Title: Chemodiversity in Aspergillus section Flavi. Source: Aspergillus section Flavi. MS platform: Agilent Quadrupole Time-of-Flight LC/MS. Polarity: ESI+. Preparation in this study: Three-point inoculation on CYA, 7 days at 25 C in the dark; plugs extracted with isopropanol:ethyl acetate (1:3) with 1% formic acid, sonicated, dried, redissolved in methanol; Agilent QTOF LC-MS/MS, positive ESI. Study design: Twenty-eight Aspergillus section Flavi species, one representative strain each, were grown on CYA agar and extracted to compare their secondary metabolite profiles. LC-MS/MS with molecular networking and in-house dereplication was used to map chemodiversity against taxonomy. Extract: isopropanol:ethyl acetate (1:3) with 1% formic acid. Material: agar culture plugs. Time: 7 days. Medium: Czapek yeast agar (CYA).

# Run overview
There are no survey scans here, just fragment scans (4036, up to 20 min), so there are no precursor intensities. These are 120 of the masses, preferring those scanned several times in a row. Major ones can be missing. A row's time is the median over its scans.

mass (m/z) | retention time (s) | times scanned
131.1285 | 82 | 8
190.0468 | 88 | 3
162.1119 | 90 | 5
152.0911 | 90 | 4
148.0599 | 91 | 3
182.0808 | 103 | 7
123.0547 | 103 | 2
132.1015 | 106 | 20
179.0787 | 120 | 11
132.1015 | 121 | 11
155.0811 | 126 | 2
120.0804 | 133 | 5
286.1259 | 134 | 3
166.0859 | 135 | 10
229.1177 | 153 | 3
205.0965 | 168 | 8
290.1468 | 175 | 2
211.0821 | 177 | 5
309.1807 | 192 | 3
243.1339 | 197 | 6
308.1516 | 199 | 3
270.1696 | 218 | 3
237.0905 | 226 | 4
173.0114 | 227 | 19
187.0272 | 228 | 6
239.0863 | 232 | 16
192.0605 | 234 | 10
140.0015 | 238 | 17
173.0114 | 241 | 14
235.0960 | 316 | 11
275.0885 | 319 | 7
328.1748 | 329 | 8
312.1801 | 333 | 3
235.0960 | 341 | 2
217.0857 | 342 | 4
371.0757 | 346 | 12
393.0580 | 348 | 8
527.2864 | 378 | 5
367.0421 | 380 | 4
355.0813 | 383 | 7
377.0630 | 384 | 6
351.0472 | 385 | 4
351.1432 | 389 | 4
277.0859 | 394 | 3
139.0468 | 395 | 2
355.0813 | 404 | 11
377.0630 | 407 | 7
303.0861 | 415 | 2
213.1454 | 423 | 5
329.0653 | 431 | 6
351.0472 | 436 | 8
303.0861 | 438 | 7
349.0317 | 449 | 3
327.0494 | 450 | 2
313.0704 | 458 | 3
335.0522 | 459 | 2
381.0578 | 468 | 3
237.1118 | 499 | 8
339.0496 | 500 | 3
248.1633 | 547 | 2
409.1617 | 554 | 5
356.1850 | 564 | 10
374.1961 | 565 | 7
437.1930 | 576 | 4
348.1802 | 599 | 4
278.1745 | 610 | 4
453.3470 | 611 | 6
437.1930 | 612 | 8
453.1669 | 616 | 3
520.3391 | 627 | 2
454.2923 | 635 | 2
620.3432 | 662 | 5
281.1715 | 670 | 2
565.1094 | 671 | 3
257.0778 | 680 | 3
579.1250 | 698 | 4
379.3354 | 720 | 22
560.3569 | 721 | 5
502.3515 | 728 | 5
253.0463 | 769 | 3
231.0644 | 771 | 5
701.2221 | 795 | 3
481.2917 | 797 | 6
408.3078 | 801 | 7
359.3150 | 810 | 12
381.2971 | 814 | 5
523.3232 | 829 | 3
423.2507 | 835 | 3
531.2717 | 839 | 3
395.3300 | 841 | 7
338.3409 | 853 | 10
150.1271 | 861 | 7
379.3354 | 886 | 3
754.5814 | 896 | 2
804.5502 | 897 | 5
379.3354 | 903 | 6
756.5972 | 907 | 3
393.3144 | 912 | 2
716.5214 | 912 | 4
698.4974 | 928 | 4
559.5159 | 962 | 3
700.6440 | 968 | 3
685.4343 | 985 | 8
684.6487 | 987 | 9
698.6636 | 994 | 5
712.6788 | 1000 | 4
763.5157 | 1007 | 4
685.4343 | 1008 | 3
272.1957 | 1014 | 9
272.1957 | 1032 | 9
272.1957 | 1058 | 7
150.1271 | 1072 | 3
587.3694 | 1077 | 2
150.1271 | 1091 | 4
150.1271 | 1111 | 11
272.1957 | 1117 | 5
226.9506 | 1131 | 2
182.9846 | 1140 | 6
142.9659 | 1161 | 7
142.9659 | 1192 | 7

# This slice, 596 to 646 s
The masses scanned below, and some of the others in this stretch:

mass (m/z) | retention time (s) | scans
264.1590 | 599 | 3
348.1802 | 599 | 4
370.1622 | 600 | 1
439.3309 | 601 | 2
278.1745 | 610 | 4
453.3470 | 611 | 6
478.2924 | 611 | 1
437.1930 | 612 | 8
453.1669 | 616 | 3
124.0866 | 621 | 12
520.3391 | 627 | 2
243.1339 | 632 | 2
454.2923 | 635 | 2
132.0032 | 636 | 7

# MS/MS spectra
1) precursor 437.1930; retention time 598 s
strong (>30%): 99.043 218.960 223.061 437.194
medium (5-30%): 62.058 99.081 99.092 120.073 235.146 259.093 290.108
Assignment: Ion formula probably C24H30NaO6+. This scan alone may not settle the call.
Assigned peaks:
  437.194: precursor
  259.093: C13H16NaO4+
  223.061: C11H11O5+
  99.043: C5H7O2+
Chance of each structure for C24H30O6 [M+Na]+:
  0.17 Eplerenone, COC(=O)C1CC2=CC(=O)CCC2(C)C23OC2CC2(C)C(CCC24CCC(=O)O4)C13
  0.83 other

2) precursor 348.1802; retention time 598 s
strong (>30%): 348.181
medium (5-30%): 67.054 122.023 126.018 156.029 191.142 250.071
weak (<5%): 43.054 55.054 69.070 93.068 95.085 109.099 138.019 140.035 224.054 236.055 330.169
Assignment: C19H26NO5+; most likely C19H25NO5 as [M+H]+. No structure assigned.
Assigned peaks:
  348.181: precursor
  330.169: C19H24NO4+ loss of H2O
  250.071: C12H12NO5+ loss of C7H14
  236.055: C11H10NO5+
  224.054: C10H10NO5+
  191.142: C13H19O+
  156.029: C6H6NO4+
  138.019: C6H4NO3+
  126.018: C5H4NO3+
  122.023: C6H4NO2+
  95.085: C7H11+
  69.070: C5H9+
  67.054: C5H7+
  55.054: C4H7+
  43.054: C3H7+
Chance of each structure for C19H25NO5 [M+H]+:
  0.20 CCCCCCCC=CC=Cc1oc2c(c(=O)c1O)C(=O)NC2CO (in silico)
  0.80 other

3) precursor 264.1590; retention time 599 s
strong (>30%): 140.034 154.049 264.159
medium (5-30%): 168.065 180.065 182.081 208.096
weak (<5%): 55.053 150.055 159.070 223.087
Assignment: C15H22NO3+; most likely C15H21NO3 as [M+H]+. No structure assigned.
Assigned peaks:
  264.159: precursor
  208.096: C11H14NO3+ loss of C4H8
  182.081: C9H12NO3+ loss of C6H10
  180.065: C9H10NO3+ loss of C6H12
  168.065: C8H10NO3+ loss of C7H12
  154.049: C7H8NO3+
  140.034: C6H6NO3+
Chance of each structure for C15H21NO3 [M+H]+:
  0.38 Pyridoxatin, C=CC1CC(C)CC(C)C1c1c(O)ccn(O)c1=O
  0.11 CC1CCC2C(C1)c1c(ccn(O)c1=O)OC2(C)C
  0.07 C=C(C)C1CCC(C)CC1c1c(O)ccn(O)c1=O
  0.05 CC1CC(C)C2c3c(ccn(O)c3=O)OC(C)C2C1 (in silico)
  0.39 other

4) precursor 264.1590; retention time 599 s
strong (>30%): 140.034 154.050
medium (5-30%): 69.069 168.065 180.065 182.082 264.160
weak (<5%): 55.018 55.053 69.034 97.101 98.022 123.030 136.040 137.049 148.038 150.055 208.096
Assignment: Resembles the [M+H]+ spectrum of 2-hydroxy-6,6a,8,10-tetramethyl-6,7,8,9,10,10a-hexahydroisochromeno[4,3-c]pyridin-1-one (CC1CC(C)C2c3c(ccn(O)c3=O)OC(C)C2(C)C1, m/z 278.1751); the precursor differs by -CH2. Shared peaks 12, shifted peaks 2. Ion C15H22NO3+, neutral C15H21NO3. Suggests one CH2 fewer (demethylated form or lower homolog). The link is tentative.
Assigned peaks:
  264.160: precursor
  208.096: C11H14NO3+ loss of C4H8
  182.082: C9H12NO3+ loss of C6H10
  180.065: C9H10NO3+ loss of C6H12
  168.065: C8H10NO3+ loss of C7H12
  154.050: C7H8NO3+
  150.055: C8H8NO2+
  140.034: C6H6NO3+
  136.040: C7H6NO2+

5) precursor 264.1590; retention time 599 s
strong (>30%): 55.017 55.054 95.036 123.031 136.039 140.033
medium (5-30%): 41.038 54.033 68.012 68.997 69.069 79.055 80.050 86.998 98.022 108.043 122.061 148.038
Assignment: C15H22NO3+; most likely C15H21NO3 as [M+H]+. No structure assigned.
Assigned peaks:
  148.038: C8H6NO2+
  140.033: C6H6NO3+
  136.039: C7H6NO2+
  123.031: C6H5NO2+•
  95.036: C5H5NO+•
  80.050: C5H6N+
  79.055: C6H7+
  69.069: C5H9+
  68.997: C3HO2+
  68.012: C3H2NO+
  55.054: C4H7+
  55.017: C3H3O+
  54.033: C3H4N+
  41.038: C3H5+
Chance of each structure for C15H21NO3 [M+H]+:
  0.48 Pyridoxatin, C=CC1CC(C)CC(C)C1c1c(O)ccn(O)c1=O
  0.06 C=C(C)C1CCC(C)CC1c1c(O)ccn(O)c1=O
  0.06 CC1CCC2C(C1)c1c(ccn(O)c1=O)OC2(C)C
  0.40 other

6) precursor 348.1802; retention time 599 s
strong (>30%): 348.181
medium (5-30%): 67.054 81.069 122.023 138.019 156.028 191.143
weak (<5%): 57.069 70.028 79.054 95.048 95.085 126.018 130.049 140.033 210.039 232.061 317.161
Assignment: C19H26NO5+; most likely C19H25NO5 as [M+H]+. No structure assigned.
Assigned peaks:
  348.181: precursor
  317.161: C18H23NO4+•
  232.061: C12H10NO4+
  210.039: C9H8NO5+
  191.143: C13H19O+
  156.028: C6H6NO4+
  140.033: C6H6NO3+
  138.019: C6H4NO3+
  130.049: C5H8NO3+
  126.018: C5H4NO3+
  122.023: C6H4NO2+
  95.085: C7H11+
  95.048: C6H7O+
  81.069: C6H9+
  79.054: C6H7+
  70.028: C3H4NO+
  67.054: C5H7+
  57.069: C4H9+
Chance of each structure for C19H25NO5 [M+H]+:
  0.20 CCCCCCCC=CC=Cc1oc2c(c(=O)c1O)C(=O)NC2CO (in silico)
  0.80 other

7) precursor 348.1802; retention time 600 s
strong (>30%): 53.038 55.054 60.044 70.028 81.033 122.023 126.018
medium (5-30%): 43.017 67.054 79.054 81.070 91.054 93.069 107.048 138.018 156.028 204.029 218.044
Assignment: C19H26NO5+; most likely C19H25NO5 as [M+H]+. No structure assigned.
Assigned peaks:
  218.044: C11H8NO4+
  204.029: C10H6NO4+
  156.028: C6H6NO4+
  138.018: C6H4NO3+
  126.018: C5H4NO3+
  122.023: C6H4NO2+
  93.069: C7H9+
  91.054: C7H7+
  81.070: C6H9+
  81.033: C5H5O+
  79.054: C6H7+
  70.028: C3H4NO+
  67.054: C5H7+
  60.044: C2H6NO+
  55.054: C4H7+
  53.038: C4H5+
  43.017: C2H3O+
Chance of each structure for C19H25NO5 [M+H]+:
  0.20 CCCCCCCC=CC=Cc1oc2c(c(=O)c1O)C(=O)NC2CO (in silico)
  0.80 other

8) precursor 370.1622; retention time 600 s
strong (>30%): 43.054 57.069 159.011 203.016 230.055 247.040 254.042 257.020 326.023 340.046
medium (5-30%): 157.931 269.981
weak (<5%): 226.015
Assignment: Appears at about the same time as scan 2, and together they fit one molecule, C19H25NO5, as [M+H]+ there and [M+Na]+ here. So this ion is probably C19H25NNaO5+.

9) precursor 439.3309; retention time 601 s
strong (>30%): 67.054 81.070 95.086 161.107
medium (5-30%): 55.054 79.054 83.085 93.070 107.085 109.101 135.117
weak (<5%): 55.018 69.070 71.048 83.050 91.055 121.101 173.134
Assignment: Ion formula probably C28H43N2O2+.
Assigned peaks:
  161.107: C10H13N2+
  135.117: C10H15+
  121.101: C9H13+
  109.101: C8H13+
  107.085: C8H11+
  95.086: C7H11+
  93.070: C7H9+
  83.085: C6H11+
  81.070: C6H9+
  79.054: C6H7+
  69.070: C5H9+
  67.054: C5H7+
  55.054: C4H7+

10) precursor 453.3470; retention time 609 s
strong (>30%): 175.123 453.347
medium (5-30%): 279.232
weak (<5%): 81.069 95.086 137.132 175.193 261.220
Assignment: Ion formula probably C29H45N2O2+.
Assigned peaks:
  453.347: precursor
  279.232: C18H31O2+
  175.123: C11H15N2+

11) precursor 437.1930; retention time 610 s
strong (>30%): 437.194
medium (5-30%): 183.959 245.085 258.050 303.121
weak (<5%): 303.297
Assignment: Ion formula probably C24H30NaO6+. This scan alone may not settle the call.

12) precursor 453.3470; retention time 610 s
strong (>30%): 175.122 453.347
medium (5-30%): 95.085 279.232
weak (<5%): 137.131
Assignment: Ion formula probably C29H45N2O2+.
Assigned peaks:
  453.347: precursor
  279.232: C18H31O2+
  175.122: C11H15N2+
  95.085: C7H11+

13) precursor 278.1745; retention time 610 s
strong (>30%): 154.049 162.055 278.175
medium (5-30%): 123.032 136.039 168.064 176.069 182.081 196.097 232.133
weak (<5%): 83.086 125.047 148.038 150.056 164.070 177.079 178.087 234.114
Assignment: C16H24NO3+; most likely C16H23NO3 as [M+H]+. No structure assigned.
Assigned peaks:
  278.175: precursor
  232.133: C14H18NO2+ loss of C2H6O
  196.097: C10H14NO3+ loss of C6H10
  182.081: C9H12NO3+ loss of C7H12
  178.087: C10H12NO2+
  176.069: C10H10NO2+
  168.064: C8H10NO3+
  164.070: C9H10NO2+
  162.055: C9H8NO2+
  154.049: C7H8NO3+
  136.039: C7H6NO2+
  123.032: C6H5NO2+•
  83.086: C6H11+
Chance of each structure for C16H23NO3 [M+H]+:
  0.13 Hypocrellutin A, CC1CC(C)C2c3c(ccn(O)c3=O)OC(C)(C1)C2C
  0.05 CC1CC(C)C2c3c(ccn(O)c3=O)OC(C)C2(C)C1
  0.03 Cordypyridone B, C=CC1(C)CC(C)CC(C)C1c1c(O)ccn(O)c1=O
  0.03 Asperpyridone A, COn1ccc2c(c1=O)C1C(C)CC(C)CC1C(C)O2
  0.76 other

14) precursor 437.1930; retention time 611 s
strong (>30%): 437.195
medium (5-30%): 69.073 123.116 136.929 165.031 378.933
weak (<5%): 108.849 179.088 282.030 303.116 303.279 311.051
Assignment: Ion formula probably C24H30NaO6+. This scan alone may not settle the call.

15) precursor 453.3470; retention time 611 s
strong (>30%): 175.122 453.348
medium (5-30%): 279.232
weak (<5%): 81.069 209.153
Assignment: Ion formula probably C29H45N2O2+.
Assigned peaks:
  453.348: precursor
  279.232: C18H31O2+
  175.122: C11H15N2+

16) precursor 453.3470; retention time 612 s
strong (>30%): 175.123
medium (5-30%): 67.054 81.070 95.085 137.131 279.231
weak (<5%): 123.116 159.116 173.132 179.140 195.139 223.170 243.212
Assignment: Ion formula probably C29H45N2O2+.
Assigned peaks:
  279.231: C18H31O2+
  175.123: C11H15N2+
  137.131: C10H17+
  95.085: C7H11+
  81.070: C6H9+
  67.054: C5H7+

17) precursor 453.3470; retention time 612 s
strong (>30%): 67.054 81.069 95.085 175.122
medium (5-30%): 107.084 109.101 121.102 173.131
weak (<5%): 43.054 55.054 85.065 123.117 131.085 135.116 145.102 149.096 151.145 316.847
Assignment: Ion formula probably C29H45N2O2+. This scan alone may not settle the call.
Assigned peaks:
  175.122: C11H15N2+
  145.102: C11H13+
  131.085: C10H11+
  121.102: C9H13+
  109.101: C8H13+
  107.084: C8H11+
  95.085: C7H11+
  81.069: C6H9+
  67.054: C5H7+
  55.054: C4H7+

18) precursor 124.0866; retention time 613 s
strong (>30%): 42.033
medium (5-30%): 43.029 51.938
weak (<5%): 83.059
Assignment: Likely 3,3'-Iminobispropanenitrile, N#CCCNCCC#N (C6H9N3, [M+H]+). Likely class: Organonitrogen compounds.
Assigned peaks:
  42.033: C2H4N+ loss of C4H6N2
Chance of each structure for C6H9N3 [M+H]+:
  0.71 3,3'-Iminobispropanenitrile, N#CCCNCCC#N
  0.11 2-amino-4,6-dimethylpyrimidine, Cc1cc(C)nc(N)n1
  0.05 2,5-dimethylpyrimidin-4-amine, Cc1ncc(C)c(N)n1
  0.13 other

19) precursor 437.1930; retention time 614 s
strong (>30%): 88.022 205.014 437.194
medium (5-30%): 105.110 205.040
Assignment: Ion formula probably C24H30NaO6+. This scan alone may not settle the call.

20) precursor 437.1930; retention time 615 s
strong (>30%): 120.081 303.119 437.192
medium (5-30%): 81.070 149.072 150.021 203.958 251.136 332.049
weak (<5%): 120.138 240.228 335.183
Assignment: Low-mass fragments fit 120.081 C8H10N+, 81.070 C6H9+.

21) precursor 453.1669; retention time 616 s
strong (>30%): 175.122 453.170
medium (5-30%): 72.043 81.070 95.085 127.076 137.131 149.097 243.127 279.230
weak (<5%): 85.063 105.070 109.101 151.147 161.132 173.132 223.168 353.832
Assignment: Ion formula probably C27H26NaO5+. Another ion of the same compound would help confirm this. Much of the strong signal is not assigned to this ion.

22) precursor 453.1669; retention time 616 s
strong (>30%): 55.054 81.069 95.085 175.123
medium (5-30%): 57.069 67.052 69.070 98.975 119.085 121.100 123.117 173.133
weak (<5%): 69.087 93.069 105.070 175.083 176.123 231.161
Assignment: Candidate ion formulas, none certain: C21H29N2O7S+, score 0.24. Low-mass fragments fit 173.133 C13H17+, 123.117 C9H15+, 121.100 C9H13+, 119.085 C9H11+, 95.085 C7H11+, 81.069 C6H9+, 69.070 C5H9+, 55.054 C4H7+.

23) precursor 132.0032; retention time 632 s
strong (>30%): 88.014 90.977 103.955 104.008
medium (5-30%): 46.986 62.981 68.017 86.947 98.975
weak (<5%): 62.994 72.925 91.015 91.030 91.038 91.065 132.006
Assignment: Likely inorganic or metal-containing ion. This scan alone may not settle the call.

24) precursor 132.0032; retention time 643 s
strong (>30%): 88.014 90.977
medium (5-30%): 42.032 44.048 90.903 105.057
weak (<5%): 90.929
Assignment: Likely inorganic or metal-containing ion. This scan alone may not settle the call.

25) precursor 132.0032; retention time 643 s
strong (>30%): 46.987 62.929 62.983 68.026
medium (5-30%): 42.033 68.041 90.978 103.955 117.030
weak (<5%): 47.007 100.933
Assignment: Likely inorganic or metal-containing ion.

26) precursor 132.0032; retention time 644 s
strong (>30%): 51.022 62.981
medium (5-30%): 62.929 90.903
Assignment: Likely inorganic or metal-containing ion.

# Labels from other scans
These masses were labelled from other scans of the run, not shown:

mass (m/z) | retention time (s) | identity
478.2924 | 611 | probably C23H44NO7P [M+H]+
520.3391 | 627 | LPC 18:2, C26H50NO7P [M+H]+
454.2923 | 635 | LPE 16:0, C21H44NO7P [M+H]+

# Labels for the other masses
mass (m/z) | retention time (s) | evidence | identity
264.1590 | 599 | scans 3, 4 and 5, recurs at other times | probably C15H21NO3 [M+H]+ (perhaps background, or a peak's tail)
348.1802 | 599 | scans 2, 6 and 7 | probably C19H25NO5 [M+H]+
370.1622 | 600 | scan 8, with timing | probably [M+Na]+ of the molecule that gives 348.1802 (C19H25NO5)
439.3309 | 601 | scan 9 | tentatively C28H43N2O2+
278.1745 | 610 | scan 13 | probably C16H23NO3 [M+H]+
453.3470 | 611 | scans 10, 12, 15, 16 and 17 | tentatively C29H45N2O2+
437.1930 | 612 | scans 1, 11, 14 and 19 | tentatively C24H30NaO6+
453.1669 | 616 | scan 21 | tentatively C27H26NaO5+ (the spectrum may be mixed)
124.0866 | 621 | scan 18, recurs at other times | likely 3,3'-Iminobispropanenitrile, C6H9N3 [M+H]+ (perhaps background, or a peak's tail)
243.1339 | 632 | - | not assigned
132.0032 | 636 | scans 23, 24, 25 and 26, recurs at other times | probably an inorganic or metal-containing ion (perhaps background, or a peak's tail)

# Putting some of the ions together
- At 599 s, 2 masses probably come from one molecule, C19H25NO5: 348.1802 [M+H]+ and 370.1622 [M+Na]+.